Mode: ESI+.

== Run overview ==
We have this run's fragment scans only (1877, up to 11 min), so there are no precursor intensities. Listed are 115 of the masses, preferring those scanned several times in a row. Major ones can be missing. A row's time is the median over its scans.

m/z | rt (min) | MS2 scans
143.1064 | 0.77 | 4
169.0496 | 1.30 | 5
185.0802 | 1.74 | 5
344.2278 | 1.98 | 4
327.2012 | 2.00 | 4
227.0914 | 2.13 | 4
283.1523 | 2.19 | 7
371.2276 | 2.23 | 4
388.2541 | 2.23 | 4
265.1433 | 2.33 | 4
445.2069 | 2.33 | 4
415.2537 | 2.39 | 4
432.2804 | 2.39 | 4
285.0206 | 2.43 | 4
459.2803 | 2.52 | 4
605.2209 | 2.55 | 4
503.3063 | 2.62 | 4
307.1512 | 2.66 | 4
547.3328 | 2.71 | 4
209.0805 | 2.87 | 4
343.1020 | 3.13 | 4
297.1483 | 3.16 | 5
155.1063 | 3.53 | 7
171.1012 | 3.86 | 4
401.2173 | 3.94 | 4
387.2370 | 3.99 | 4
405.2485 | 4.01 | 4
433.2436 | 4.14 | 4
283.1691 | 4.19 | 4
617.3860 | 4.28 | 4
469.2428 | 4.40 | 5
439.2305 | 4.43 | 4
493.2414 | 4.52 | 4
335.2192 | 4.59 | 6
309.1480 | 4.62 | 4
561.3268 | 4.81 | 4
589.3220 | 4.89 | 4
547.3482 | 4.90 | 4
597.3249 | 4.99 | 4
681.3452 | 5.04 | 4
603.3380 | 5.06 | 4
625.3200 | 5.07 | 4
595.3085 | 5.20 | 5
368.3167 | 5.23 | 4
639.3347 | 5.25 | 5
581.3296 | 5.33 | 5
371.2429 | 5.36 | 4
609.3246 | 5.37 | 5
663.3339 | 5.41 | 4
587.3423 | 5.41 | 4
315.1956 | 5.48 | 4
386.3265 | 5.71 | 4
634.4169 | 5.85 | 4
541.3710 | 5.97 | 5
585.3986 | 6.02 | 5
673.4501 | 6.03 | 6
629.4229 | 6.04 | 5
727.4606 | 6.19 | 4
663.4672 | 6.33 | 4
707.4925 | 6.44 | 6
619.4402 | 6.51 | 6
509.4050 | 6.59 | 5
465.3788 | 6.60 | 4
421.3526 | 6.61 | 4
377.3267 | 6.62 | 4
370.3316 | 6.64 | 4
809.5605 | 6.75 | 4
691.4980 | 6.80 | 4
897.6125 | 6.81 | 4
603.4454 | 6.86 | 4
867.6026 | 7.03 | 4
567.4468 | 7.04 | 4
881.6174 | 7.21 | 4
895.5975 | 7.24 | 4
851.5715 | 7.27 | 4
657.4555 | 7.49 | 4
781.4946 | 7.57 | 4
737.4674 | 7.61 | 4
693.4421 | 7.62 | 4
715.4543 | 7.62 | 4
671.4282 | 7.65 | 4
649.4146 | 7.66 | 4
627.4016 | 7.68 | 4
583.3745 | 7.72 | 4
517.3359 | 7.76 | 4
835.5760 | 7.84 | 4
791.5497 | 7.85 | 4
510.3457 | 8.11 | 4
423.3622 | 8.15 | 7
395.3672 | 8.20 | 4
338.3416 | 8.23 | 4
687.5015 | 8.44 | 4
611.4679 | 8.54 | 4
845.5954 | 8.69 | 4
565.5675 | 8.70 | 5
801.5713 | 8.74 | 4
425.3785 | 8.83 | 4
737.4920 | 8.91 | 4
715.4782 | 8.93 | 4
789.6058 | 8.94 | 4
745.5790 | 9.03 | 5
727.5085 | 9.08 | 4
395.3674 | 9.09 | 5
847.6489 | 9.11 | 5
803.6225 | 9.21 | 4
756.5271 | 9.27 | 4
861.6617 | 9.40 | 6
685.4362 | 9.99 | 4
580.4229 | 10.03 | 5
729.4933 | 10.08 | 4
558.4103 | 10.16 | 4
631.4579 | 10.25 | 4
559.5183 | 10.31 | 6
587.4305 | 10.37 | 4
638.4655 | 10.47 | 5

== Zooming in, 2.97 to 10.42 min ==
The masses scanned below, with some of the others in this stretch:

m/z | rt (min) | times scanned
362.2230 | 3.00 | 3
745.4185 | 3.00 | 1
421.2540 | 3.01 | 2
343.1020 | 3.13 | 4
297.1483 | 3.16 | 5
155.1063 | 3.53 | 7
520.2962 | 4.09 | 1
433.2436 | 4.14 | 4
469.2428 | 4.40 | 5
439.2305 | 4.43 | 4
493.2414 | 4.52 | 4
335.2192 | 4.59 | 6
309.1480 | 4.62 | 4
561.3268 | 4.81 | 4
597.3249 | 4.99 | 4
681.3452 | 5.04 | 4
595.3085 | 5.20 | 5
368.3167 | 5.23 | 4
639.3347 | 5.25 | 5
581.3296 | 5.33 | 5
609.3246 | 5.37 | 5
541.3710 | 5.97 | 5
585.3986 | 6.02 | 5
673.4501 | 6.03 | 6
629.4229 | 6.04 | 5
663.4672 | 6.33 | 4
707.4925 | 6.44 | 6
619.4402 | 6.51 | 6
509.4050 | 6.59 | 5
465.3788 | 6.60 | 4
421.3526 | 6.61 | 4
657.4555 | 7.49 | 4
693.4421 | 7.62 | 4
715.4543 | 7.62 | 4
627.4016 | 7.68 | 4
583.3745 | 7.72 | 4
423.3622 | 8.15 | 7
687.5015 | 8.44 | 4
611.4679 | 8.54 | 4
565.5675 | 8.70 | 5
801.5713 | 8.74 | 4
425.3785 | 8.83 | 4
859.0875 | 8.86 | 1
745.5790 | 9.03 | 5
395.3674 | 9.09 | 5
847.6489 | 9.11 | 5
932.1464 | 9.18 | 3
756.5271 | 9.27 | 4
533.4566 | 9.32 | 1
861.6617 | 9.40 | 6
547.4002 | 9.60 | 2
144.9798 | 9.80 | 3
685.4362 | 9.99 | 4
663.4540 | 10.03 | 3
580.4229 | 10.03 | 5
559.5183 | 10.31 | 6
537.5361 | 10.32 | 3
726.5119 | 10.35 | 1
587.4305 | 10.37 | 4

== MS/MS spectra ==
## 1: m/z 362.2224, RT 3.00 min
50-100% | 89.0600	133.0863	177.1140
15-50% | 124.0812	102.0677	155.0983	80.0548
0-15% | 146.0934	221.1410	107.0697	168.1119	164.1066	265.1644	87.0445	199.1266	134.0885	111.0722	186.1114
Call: By mass alone: 164.1066 C10H14NO+, 133.0863 C6H13O3+, 107.0697 C4H11O3+, 89.0600 C4H9O2+, 87.0445 C4H7O2+. Commonly read as 133.0863 (polyethylene glycol unit), 89.0600 (polyethylene glycol unit), though other structures fit.

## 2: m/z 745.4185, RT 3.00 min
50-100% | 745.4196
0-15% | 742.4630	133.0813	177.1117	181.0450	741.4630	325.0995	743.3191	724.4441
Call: Tentative composition C32H66NaO17+. A better scan would help confirm this.

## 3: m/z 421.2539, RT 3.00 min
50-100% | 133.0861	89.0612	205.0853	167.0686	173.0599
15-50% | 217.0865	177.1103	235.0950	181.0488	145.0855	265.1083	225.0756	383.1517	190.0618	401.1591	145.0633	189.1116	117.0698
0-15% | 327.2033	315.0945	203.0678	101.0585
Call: By mass alone: 145.0855 C7H13O3+, 133.0861 C6H13O3+, 117.0698 C9H9+. Commonly read as 133.0861 (polyethylene glycol unit), though other structures fit.

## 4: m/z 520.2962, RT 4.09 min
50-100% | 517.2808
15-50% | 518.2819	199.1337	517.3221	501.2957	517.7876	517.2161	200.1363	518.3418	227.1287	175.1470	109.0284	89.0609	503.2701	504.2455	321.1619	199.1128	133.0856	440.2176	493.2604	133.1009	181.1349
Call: Losses from the precursor: NH3 to 503.2701. By mass alone: 133.1009 C10H13+, 133.0856 C6H13O3+, 109.0284 C6H5O2+. Commonly read as 133.0856 (polyethylene glycol unit), though other structures fit.

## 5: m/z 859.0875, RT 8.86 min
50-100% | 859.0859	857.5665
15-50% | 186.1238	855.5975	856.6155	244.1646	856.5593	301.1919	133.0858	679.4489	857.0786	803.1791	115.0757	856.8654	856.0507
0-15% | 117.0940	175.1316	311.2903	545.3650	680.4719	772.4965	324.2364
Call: By mass alone: 133.0858 C6H13O3+, 115.0757 C6H11O2+. Commonly read as 133.0858 (polyethylene glycol unit), though other structures fit.

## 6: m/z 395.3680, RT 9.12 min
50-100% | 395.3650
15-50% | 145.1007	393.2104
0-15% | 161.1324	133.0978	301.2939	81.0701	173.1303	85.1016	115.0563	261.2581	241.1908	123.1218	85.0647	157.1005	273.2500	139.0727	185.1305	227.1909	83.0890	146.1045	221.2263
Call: Composition C29H47+; not identified further. A better scan would help confirm this.

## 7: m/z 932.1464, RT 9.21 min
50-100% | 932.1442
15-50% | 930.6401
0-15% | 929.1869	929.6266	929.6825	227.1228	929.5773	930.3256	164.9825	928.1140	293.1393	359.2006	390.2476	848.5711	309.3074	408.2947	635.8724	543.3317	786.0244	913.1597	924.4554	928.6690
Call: Tentative composition C28H46KN7O18P3S+.

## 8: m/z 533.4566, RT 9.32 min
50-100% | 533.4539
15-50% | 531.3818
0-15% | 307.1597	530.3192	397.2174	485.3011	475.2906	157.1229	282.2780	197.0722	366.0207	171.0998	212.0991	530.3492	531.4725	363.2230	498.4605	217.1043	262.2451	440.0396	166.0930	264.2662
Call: Tentative composition C32H62NaO4+. This ion alone may not settle the call.

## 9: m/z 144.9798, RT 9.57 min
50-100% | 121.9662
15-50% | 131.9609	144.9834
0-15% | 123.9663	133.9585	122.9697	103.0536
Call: Reads as inorganic or metal-containing ion.

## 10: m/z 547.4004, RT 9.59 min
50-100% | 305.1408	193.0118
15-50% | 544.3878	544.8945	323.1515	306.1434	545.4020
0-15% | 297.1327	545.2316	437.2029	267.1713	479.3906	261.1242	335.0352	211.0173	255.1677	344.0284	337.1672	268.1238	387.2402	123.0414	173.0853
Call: C33H55O6+; most likely C33H54O6 as [M+H]+. No structure assigned.

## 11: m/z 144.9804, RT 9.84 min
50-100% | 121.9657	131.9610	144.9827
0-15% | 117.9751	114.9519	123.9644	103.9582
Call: Reads as inorganic or metal-containing ion.

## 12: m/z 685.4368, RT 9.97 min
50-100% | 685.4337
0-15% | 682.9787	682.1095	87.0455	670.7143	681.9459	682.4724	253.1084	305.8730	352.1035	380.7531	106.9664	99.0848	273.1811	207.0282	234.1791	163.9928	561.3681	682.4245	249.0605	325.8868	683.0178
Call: Composition C42H63NaO4P+; not identified further. This ion alone may not settle the call.

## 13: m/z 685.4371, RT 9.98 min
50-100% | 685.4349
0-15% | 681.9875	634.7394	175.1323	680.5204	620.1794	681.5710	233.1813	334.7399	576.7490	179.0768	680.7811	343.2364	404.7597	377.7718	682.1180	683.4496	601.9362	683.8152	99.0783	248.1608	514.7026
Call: Composition C42H63NaO4P+; not identified further. This ion alone may not settle the call.

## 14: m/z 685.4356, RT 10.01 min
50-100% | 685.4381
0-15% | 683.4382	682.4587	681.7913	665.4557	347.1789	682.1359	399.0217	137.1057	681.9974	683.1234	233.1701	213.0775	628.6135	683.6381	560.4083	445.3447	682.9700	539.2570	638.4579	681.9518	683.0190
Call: Composition C42H63NaO4P+; not identified further. This ion alone may not settle the call.

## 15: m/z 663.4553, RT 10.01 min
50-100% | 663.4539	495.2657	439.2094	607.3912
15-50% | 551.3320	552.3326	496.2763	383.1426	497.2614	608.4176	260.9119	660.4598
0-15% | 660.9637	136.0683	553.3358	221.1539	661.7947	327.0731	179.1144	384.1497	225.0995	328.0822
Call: C42H64O4P+; most likely C42H63O4P as [M+H]+. No structure assigned.

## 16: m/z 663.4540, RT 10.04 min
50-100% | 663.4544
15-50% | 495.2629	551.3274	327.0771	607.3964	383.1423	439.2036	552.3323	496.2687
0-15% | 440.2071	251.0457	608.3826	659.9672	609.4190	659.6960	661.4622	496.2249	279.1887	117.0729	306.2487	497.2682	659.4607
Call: [M+H]+ of C42H63O4P: Tris(2,4-di-tert-butylphenyl)phosphate, CC(C)(C)c1ccc(OP(=O)(Oc2ccc(C(C)(C)C)cc2C(C)(C)C)Oc2ccc(C(C)(C)C)cc2C(C)(C)C)c(C(C)(C)C)c1. Likely class: Organic phosphoric acids and derivatives. A better scan would help confirm this.
Structure candidates for C42H63O4P [M+H]+, most likely first:
  0.93 Tris(2,4-di-tert-butylphenyl)phosphate, CC(C)(C)c1ccc(OP(=O)(Oc2ccc(C(C)(C)C)cc2C(C)(C)C)Oc2ccc(C(C)(C)C)cc2C(C)(C)C)c(C(C)(C)C)c1
  0.07 none of these
Peak assignments:
  663.4544 C42H64O4P+ (precursor)
  551.3274 C34H48O4P+
  495.2629 C30H40O4P+
  439.2036 C26H32O4P+
  327.0771 C18H16O4P+
  251.0457 C12H12O4P+

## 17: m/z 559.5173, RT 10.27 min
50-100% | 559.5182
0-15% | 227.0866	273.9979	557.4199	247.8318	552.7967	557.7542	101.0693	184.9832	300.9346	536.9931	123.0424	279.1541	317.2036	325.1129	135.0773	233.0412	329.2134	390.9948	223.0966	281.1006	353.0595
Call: Composition C34H68N2NaO2+; not identified further. This ion alone may not settle the call.

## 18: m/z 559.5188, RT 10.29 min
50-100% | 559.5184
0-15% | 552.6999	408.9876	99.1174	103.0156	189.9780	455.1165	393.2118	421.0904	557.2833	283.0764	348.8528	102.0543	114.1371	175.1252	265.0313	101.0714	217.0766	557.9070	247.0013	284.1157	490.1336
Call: Tentative composition C34H68N2NaO2+. This ion alone may not settle the call.

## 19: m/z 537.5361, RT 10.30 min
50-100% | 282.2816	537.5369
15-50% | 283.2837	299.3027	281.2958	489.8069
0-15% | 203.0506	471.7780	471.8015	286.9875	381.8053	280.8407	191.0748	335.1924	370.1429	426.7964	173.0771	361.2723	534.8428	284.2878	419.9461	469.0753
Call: Tentative composition C34H69N2O2+. A better scan would help confirm this.

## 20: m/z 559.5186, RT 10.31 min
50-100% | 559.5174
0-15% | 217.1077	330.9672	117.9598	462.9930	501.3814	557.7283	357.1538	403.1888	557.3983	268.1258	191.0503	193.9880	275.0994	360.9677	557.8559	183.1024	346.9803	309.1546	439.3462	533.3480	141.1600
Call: Tentative composition C34H68N2NaO2+. This ion alone may not settle the call.

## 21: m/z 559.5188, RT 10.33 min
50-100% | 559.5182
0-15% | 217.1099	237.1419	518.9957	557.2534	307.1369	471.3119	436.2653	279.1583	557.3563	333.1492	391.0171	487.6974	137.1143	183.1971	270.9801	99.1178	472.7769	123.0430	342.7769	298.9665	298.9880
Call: Tentative composition C34H68N2NaO2+. This ion alone may not settle the call.

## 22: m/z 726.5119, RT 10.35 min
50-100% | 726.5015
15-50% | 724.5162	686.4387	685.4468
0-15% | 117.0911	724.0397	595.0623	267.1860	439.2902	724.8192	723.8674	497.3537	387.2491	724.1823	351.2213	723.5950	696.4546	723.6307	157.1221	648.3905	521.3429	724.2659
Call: By mass alone: 157.1221 C9H17O2+, 117.0911 C6H13O2+.

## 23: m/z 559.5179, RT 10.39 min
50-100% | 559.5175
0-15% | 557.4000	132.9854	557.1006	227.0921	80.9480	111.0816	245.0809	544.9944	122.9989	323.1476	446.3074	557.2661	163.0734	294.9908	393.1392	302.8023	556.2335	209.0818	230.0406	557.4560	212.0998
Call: Tentative composition C34H68N2NaO2+. This ion alone may not settle the call.

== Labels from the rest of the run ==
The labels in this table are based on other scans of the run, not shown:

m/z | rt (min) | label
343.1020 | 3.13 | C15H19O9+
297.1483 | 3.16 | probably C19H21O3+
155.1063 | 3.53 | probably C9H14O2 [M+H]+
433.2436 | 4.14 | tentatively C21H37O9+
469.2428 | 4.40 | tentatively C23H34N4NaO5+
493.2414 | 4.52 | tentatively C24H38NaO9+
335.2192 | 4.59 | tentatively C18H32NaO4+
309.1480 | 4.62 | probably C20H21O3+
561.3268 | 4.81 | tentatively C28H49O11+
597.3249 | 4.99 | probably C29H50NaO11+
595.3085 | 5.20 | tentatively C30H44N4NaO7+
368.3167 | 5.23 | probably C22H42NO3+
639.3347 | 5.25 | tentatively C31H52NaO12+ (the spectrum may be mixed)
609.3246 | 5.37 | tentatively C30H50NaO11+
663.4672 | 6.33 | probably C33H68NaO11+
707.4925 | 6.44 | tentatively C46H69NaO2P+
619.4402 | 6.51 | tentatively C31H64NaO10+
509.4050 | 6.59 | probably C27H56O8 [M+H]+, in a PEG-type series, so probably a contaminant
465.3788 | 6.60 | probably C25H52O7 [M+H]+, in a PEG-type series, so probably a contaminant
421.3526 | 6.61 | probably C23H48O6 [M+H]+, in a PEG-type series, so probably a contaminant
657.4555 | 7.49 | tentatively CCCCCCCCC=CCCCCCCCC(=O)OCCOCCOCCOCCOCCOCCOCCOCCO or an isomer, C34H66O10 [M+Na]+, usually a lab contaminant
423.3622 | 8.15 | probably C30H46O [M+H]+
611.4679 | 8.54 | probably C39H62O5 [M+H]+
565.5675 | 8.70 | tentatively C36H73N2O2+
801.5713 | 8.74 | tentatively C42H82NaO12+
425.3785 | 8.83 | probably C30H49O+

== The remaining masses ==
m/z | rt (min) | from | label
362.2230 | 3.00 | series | likely an ethoxylated polymer, in a series with steps of C2H4O
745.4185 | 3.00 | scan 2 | tentatively C32H66NaO17+
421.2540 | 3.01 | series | likely an ethoxylated polymer, in a series with steps of C2H4O
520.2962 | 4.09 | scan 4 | no label
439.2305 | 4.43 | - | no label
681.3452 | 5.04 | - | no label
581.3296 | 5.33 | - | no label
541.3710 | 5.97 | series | likely an ethoxylated polymer, in a series with steps of C2H4O
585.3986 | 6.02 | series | likely an ethoxylated polymer, in a series with steps of C2H4O
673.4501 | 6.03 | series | likely an ethoxylated polymer, in a series with steps of C2H4O
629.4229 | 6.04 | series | likely an ethoxylated polymer, in a series with steps of C2H4O
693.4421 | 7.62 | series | likely an ethoxylated polymer, in a series with steps of C2H4O
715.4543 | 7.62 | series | likely an ethoxylated polymer, in a series with steps of C2H4O
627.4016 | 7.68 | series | likely an ethoxylated polymer, in a series with steps of C2H4O
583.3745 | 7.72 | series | likely an ethoxylated polymer, in a series with steps of C2H4O
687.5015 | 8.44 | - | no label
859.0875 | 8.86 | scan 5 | no label
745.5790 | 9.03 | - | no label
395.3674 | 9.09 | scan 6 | probably C29H47+
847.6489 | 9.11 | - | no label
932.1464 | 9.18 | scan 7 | tentatively C28H46KN7O18P3S+
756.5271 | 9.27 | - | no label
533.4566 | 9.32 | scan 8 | tentatively C32H62NaO4+
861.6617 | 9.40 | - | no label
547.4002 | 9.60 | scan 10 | probably C33H54O6 [M+H]+
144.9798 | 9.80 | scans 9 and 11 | probably an inorganic or metal-containing ion
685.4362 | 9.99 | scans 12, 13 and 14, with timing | probably [M+Na]+ of the molecule that gives 663.4540 (likely Tris(2,4-di-tert-butylphenyl)phosphate), usually a lab contaminant
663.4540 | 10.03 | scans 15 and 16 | likely Tris(2,4-di-tert-butylphenyl)phosphate, C42H63O4P [M+H]+, usually a lab contaminant
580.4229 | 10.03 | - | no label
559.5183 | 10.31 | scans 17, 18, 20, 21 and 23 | probably C34H68N2NaO2+
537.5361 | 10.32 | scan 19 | tentatively C34H69N2O2+
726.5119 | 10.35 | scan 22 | no label
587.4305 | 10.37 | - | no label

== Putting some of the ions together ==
- At 10.03 min, 2 masses probably come from one molecule, likely Tris(2,4-di-tert-butylphenyl)phosphate (C42H63O4P), usually a lab contaminant: 663.4540 [M+H]+ and 685.4362 [M+Na]+.